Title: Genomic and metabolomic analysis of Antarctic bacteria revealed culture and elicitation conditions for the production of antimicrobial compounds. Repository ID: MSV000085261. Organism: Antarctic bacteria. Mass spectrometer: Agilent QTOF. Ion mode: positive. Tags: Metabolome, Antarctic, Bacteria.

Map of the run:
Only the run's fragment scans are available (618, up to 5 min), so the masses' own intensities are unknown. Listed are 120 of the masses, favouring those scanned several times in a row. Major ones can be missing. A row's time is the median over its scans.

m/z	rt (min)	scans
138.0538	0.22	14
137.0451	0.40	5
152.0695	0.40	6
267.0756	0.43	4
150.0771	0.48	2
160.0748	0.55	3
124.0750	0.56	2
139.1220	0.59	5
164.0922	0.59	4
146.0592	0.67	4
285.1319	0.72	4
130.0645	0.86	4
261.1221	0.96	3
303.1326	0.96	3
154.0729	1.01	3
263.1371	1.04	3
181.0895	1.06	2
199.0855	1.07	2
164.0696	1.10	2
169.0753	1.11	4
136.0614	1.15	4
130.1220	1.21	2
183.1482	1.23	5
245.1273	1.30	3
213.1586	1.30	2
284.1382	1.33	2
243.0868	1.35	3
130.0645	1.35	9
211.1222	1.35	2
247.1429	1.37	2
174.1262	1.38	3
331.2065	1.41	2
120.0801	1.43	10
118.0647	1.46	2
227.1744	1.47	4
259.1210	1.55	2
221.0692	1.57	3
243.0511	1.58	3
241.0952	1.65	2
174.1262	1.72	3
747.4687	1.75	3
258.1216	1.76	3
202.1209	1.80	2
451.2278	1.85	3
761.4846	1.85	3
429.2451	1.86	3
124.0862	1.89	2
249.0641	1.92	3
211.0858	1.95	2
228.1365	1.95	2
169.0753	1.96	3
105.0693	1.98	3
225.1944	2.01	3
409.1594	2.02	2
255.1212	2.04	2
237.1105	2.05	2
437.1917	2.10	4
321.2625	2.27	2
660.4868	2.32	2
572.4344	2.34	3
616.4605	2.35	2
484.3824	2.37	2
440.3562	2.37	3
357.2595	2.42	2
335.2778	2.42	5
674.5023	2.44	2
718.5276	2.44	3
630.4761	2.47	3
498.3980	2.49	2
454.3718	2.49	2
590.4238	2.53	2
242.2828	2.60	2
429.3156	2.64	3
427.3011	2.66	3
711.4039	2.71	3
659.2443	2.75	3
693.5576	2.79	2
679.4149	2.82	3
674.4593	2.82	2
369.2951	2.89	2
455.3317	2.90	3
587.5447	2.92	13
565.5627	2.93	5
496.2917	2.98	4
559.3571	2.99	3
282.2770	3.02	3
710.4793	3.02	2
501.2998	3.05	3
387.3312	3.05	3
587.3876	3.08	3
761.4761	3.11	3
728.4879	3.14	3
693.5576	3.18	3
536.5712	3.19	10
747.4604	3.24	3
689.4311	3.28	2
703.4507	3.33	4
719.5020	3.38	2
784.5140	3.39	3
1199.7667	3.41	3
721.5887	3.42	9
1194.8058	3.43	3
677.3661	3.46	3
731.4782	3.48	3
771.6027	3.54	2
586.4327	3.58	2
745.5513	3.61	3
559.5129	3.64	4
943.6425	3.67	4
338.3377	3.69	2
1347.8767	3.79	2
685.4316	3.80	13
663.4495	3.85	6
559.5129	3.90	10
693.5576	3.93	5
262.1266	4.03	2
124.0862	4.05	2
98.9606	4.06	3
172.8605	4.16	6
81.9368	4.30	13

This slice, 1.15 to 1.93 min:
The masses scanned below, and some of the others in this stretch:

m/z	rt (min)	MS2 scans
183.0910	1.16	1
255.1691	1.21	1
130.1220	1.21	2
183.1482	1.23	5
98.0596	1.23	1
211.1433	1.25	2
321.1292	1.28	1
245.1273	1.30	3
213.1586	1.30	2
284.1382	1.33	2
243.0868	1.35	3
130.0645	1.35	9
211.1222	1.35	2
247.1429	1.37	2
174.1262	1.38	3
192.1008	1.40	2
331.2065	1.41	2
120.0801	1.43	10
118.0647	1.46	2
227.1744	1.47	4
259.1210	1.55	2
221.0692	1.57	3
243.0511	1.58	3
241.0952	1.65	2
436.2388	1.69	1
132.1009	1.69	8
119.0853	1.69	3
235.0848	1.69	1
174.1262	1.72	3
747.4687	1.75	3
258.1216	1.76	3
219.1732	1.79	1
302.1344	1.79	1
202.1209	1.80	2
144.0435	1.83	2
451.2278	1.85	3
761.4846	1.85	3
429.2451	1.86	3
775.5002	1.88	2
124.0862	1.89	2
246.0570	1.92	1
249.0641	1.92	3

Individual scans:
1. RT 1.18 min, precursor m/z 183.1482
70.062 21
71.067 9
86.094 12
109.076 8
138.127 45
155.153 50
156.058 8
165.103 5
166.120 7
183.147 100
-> C10H19N2O+; most likely C10H18N2O as [M+H]+. No structure assigned. Likely class: Carboxylic acids and derivatives. This scan alone may not settle the call.
Peak assignments:
  109.076 C6H9N2+
  138.127 C9H16N+
  155.153 C9H19N2+
  183.147 C10H19N2O+ precursor

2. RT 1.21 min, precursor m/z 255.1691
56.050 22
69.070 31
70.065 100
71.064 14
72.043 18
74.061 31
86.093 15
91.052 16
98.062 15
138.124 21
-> C13H23N2O3+; most likely C13H22N2O3 as [M+H]+. No structure assigned. Likely class: Carboxylic acids and derivatives. This scan alone may not settle the call.
Peak assignments:
  56.050 C3H6N+
  69.070 C5H9+
  70.065 C4H8N+
  72.043 C3H6NO+
  74.061 C3H8NO+

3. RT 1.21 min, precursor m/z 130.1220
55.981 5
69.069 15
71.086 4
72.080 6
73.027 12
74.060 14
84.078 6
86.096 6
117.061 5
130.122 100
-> C7H16NO+; most likely C7H15NO as [M+H]+. No structure assigned.
Peak assignments:
  69.069 C5H9+
  71.086 C5H11+
  72.080 C4H10N+
  74.060 C3H8NO+
  86.096 C5H12N+
  130.122 C7H16NO+ precursor
Ranked candidates for C7H15NO [M+H]+:
  OCCN1CCCCC1, p=0.38
  2-propan-2-ylmorpholine, CC(C)C1CNCCO1, p=0.03
  not listed, p=0.59

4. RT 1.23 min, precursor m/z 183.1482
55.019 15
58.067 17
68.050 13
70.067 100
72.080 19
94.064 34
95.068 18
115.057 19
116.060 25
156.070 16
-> C10H19N2O+; most likely C10H18N2O as [M+H]+. No structure assigned.
Peak assignments:
  68.050 C4H6N+
  70.067 C4H8N+
  72.080 C4H10N+
  94.064 C6H8N+

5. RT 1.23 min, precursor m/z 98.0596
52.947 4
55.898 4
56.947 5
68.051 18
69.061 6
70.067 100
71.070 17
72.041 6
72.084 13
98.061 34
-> Ion formula C5H8NO+; adduct and structure open. This scan alone may not settle the call.

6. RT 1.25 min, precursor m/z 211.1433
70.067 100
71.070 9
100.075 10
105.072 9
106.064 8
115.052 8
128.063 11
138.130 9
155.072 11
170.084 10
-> Tentatively Cyclo(proline-leucine), CC(C)CC1NC(=O)C2CCCN2C1=O or a related isomer (C11H18N2O2, [M+H]+). Likely class: Carboxylic acids and derivatives.
Peak assignments:
  70.067 C4H8N+
  100.075 C5H10NO+
  106.064 C7H8N+
  115.052 C9H7+

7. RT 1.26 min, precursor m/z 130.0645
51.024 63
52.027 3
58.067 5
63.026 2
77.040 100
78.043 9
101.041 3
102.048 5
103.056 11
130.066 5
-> Ion formula C9H8N+; adduct and structure open. This scan alone may not settle the call. Much of the strong signal is not assigned to this ion.

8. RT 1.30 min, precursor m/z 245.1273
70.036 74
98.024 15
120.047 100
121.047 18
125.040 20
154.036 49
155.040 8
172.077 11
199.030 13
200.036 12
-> Ion formula probably C14H17N2O2+. This scan alone may not settle the call. Much of the strong signal is not assigned to this ion.

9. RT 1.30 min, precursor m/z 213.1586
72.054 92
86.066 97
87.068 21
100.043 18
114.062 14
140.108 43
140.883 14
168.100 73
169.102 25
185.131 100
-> Losses from the precursor: C2H7N to 168.100.

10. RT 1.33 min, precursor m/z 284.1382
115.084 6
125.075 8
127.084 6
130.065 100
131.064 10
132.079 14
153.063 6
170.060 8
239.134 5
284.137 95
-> C16H17N3O2, seen as [M+H]+. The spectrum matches cyclo(L-Trp-L-Pro), O=C1NC(Cc2c[nH]c3ccccc23)C(=O)N2CCCC12 (MSI level 2). (Organic acids and derivatives / Carboxylic acids and derivatives).
Peak assignments:
  130.065 C9H8N+ indolylmethyl (quinolinium)
  132.079 C9H10N+
  170.060 C11H8NO+
  284.137 C16H18N3O2+ precursor

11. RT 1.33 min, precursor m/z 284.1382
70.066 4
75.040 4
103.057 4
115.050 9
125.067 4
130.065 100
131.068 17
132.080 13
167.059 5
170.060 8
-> C16H17N3O2, seen as [M+H]+. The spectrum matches cyclo(L-Trp-L-Pro), O=C1NC(Cc2c[nH]c3ccccc23)C(=O)N2CCCC12 (MSI level 2). Belongs to Organic acids and derivatives > Carboxylic acids and derivatives.
Peak assignments:
  115.050 C4H7N2O2+
  130.065 C9H8N+ indolylmethyl (quinolinium)
  132.080 C9H10N+
  170.060 C11H8NO+

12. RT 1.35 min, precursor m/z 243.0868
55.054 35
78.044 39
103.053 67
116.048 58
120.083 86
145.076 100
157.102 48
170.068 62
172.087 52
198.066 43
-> Tentatively lumichrome, Cc1cc2nc3[nH]c(=O)[nH]c(=O)c3nc2cc1C (C12H10N4O2, [M+H]+).

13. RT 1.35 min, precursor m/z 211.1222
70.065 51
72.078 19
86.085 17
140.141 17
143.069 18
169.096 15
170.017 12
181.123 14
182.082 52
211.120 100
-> Tentatively 3-Amino-9-ethylcarbazole, CCn1c2ccccc2c2cc(N)ccc21 (C14H14N2, [M+H]+).

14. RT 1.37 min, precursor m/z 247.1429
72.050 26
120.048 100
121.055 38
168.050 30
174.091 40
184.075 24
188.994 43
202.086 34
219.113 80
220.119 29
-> Ion formula probably C14H19N2O2+. This scan alone may not settle the call.

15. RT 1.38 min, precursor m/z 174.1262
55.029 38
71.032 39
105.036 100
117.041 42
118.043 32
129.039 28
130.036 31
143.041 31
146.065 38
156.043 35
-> Ion formula probably C12H16N+. This scan alone may not settle the call. Much of the strong signal is not assigned to this ion.

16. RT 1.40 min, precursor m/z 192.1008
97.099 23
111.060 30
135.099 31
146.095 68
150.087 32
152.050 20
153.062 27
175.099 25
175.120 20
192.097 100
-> Losses from the precursor: CH2O2 to 146.095. Fragments with one fitting formula: 97.099 C7H13+.

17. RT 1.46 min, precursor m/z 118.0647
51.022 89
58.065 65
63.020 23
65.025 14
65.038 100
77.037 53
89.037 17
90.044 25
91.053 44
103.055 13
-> Ion formula C8H8N+; adduct and structure open.
Peak assignments:
  51.022 C4H3+
  65.038 C5H5+
  77.037 C6H5+
  89.037 C7H5+
  91.053 C7H7+

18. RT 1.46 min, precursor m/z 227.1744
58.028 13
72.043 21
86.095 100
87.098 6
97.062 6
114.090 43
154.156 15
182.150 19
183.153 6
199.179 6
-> C12H23N2O2+; most likely C12H22N2O2 as [M+H]+. No structure assigned. Likely class: Carboxylic acids and derivatives.
Peak assignments:
  58.028 C2H4NO+
  72.043 C3H6NO+
  86.095 C5H12N+
  114.090 C6H12NO+
  199.179 C11H23N2O+
Ranked candidates for C12H22N2O2 [M+H]+:
  Cyclo(L-leucyl-leucyl), CC(C)CC1NC(=O)C(CC(C)C)NC1=O, p=0.51
  Cyclo-(Leu-Ile), CCC(C)C1N=C(O)C(CC(C)C)N=C1O, p=0.04
  not listed, p=0.45

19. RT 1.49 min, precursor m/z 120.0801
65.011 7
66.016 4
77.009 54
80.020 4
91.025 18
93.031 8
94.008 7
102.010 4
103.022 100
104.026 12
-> Ion formula probably C8H10N+. Much of the strong signal is not assigned to this ion.

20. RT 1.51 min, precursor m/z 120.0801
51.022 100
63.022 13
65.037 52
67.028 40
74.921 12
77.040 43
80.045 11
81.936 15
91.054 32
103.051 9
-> Ion formula C8H10N+; adduct and structure open.
Peak assignments:
  51.022 C4H3+
  63.022 C5H3+
  65.037 C5H5+
  91.054 C7H7+

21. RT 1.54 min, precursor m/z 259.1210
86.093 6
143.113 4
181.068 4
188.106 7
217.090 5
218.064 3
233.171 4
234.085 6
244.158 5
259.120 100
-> Ion formula C18H15N2+; adduct and structure open. This scan alone may not settle the call.

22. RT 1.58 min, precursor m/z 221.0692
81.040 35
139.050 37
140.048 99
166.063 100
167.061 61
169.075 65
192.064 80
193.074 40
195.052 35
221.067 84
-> Losses from the precursor: CO to 193.074. Ranked ion formulas (unconfirmed): C9H14KN2O2+, score 0.16.

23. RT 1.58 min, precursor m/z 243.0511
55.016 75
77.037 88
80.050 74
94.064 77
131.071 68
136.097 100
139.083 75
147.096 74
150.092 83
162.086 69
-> Ion formula probably C14H8N2NaO+. This ion alone may not settle the call. Much of the strong signal is not assigned to this ion.

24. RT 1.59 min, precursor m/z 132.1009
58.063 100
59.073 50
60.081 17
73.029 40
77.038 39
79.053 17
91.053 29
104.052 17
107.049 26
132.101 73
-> Ion formula C6H14NO2+; adduct and structure open.
Peak assignments:
  58.063 C3H8N+
  60.081 C3H10N+
  73.029 C3H5O2+
  79.053 C6H7+
  132.101 C6H14NO2+ precursor
Ranked candidates:
  (2-hydroxy-3-oxopropyl)-trimethylazanium, C[N+](C)(C)CC(O)C=O as [M]+, p=0.18
  Beta-alanine betaine, C[N+](C)(C)CCC(=O)[O-] as [M+H]+, p=0.14
  not listed, p=0.68

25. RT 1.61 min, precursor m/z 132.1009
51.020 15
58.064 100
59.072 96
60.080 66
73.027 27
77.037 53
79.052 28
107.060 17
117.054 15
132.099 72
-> Losses from the precursor: C3H9N to 73.027. Fragments with one fitting formula: 73.027 C3H5O2+, 60.080 C3H10N+, 58.064 C3H8N+. Ranked ion formulas (unconfirmed): C6H14NO2+, score 0.33.

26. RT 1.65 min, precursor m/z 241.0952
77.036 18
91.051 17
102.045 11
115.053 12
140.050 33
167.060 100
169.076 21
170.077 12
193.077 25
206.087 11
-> Ion formula probably C14H13N2O2+.
Peak assignments:
  91.051 C2H7N2O2+
  115.053 C9H7+
  140.050 C10H6N+
  167.060 C11H7N2+
  169.076 C11H9N2+
  193.077 C13H9N2+
Ranked candidates for C14H12N2O2 [M+H]+:
  CCOC(=O)c1cc2c(cn1)[nH]c1ccccc12, p=0.47
  not listed, p=0.53

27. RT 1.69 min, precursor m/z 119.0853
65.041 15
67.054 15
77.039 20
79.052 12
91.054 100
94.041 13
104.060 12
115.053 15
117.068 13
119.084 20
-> Ion formula C9H11+; adduct and structure open. Likely class: Benzene and substituted derivatives.
Peak assignments:
  67.054 C5H7+
  77.039 C6H5+
  79.052 C6H7+
  91.054 C7H7+
  119.084 C9H11+ precursor

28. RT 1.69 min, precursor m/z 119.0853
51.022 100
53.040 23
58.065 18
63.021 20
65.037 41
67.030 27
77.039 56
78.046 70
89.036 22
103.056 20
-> Ion formula C9H11+; adduct and structure open.
Peak assignments:
  51.022 C4H3+
  53.040 C4H5+
  63.021 C5H3+
  65.037 C5H5+
  77.039 C6H5+

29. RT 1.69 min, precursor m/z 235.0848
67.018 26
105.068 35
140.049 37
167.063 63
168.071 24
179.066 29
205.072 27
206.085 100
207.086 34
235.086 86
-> Ion formula probably C15H11N2O+. Much of the strong signal is not assigned to this ion.

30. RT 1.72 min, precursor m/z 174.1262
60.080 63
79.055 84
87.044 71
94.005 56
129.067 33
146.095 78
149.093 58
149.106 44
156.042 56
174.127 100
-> Ion formula probably C12H16N+. This scan alone may not settle the call. Much of the strong signal is not assigned to this ion.

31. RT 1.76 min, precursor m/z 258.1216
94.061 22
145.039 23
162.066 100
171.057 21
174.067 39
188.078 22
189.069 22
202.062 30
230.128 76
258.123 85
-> Losses from the precursor: CO to 230.128. Ranked ion formulas (unconfirmed): C14H16N3O2+, score 0.29.

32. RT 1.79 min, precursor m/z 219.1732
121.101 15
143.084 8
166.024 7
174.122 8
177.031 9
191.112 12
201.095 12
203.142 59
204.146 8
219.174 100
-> Ion formula probably C15H23O+.

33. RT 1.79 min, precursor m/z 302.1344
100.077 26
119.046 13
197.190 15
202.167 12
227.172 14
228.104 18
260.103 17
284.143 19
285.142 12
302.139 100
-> Fragments with one fitting formula: 100.077 C5H10NO+.

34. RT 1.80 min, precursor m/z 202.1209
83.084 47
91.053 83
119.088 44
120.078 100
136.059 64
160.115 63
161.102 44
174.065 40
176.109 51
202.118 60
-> Not annotated.

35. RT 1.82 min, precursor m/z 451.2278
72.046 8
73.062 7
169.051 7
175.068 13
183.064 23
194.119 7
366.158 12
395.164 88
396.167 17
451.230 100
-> C22H36NaO8+; most likely C22H36O8 as [M+Na]+. No structure assigned. This ion alone may not settle the call.
Peak assignments:
  183.064 C9H11O4+
  395.164 C18H28NaO8+
  451.230 C22H36NaO8+ precursor

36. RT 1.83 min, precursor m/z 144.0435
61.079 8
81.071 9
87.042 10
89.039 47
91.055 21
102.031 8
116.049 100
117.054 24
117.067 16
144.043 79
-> Ion formula C9H6NO+; adduct and structure open. This scan alone may not settle the call.
Peak assignments:
  89.039 C7H5+
  116.049 C8H6N+
  144.043 C9H6NO+ precursor

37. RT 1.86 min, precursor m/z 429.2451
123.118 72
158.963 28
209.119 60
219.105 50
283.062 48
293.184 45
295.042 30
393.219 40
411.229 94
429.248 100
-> Appears at about the same time as scan 35, and together they fit one molecule, C22H36O8, as [M+Na]+ there and [M+H]+ here. The ion is then C22H37O8+.

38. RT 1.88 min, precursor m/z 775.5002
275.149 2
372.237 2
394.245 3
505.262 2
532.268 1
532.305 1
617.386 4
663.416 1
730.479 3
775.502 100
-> Losses from the precursor: CH3NO to 730.479.

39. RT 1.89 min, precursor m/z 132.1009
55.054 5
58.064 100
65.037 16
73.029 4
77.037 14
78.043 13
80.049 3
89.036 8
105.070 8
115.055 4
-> Ion formula C6H14NO2+; adduct and structure open.
Peak assignments:
  55.054 C4H7+
  58.064 C3H8N+
  65.037 C5H5+
Ranked candidates:
  Alanine betaine, CC(C(=O)[O-])[N+](C)(C)C as [M+H]+, p=0.28
  (2-methoxy-2-oxoethyl)-trimethylazanium, COC(=O)C[N+](C)(C)C as [M]+, p=0.07
  Beta-alanine betaine, C[N+](C)(C)CCC(=O)[O-] as [M+H]+, p=0.04
  (3-hydroxy-2-oxopropyl)-trimethylazanium, C[N+](C)(C)CC(=O)CO as [M]+, p=0.04
  not listed, p=0.57

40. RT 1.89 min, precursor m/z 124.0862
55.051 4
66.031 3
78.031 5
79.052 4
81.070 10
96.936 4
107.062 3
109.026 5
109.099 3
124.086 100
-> C6H10N3+; most likely C6H9N3 as [M+H]+. No structure assigned.

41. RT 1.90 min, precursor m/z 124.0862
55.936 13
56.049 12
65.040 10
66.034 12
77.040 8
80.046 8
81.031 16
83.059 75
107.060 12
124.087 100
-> Ion formula C6H10N3+; adduct and structure open.
Peak assignments:
  56.049 C3H6N+
  65.040 C5H5+
  66.034 C4H4N+
  83.059 C4H7N2+
  107.060 C6H7N2+
  124.087 C6H10N3+ precursor

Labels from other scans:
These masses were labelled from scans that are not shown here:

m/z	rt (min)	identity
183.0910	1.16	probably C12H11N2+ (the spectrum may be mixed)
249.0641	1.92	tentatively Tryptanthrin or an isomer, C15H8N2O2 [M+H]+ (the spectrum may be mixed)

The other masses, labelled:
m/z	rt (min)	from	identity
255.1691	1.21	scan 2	probably C13H22N2O3 [M+H]+
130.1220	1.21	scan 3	probably C7H15NO [M+H]+
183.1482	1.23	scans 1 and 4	probably C10H18N2O [M+H]+
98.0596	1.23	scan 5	probably C5H8NO+
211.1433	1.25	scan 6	tentatively Cyclo(proline-leucine) or an isomer, C11H18N2O2 [M+H]+
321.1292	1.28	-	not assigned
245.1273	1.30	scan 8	tentatively C14H17N2O2+ (the spectrum may be mixed)
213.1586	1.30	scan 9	not assigned
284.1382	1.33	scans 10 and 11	putatively cyclo(L-Trp-L-Pro), C16H17N3O2 [M+H]+
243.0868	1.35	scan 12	tentatively lumichrome, C12H10N4O2 [M+H]+
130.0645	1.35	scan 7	probably C9H8N+ (the spectrum may be mixed)
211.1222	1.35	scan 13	tentatively 3-Amino-9-ethylcarbazole, C14H14N2 [M+H]+, usually a lab contaminant
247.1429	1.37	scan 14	tentatively C14H19N2O2+
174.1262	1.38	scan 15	tentatively C12H16N+ (the spectrum may be mixed)
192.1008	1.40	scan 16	not assigned
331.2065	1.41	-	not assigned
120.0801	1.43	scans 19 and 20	tentatively C8H10N+ (the spectrum may be mixed)
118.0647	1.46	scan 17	C8H8N+
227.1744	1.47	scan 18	probably C12H22N2O2 [M+H]+
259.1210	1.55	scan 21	probably C18H15N2+
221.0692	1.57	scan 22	not assigned
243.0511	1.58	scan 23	tentatively C14H8N2NaO+ (the spectrum may be mixed)
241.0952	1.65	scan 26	tentatively C14H13N2O2+
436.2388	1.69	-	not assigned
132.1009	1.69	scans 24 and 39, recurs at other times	C6H14NO2+ (perhaps background, or a peak's tail)
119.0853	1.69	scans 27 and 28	C9H11+
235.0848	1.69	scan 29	tentatively C15H11N2O+ (the spectrum may be mixed)
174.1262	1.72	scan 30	tentatively C12H16N+ (the spectrum may be mixed)
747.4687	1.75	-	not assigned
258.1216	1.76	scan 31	not assigned
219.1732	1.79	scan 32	tentatively C15H23O+
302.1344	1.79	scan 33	not assigned
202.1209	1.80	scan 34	not assigned
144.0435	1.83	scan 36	probably C9H6NO+
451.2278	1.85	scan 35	probably C22H36O8 [M+Na]+
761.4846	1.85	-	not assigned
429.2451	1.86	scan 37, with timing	probably [M+H]+ of the molecule that gives 451.2278 (C22H36O8)
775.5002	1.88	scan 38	not assigned
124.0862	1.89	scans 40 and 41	probably C6H9N3 [M+H]+
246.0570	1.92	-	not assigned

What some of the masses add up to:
- At 1.85 min, 2 masses probably come from one molecule, C22H36O8: 451.2278 [M+Na]+ and 429.2451 [M+H]+.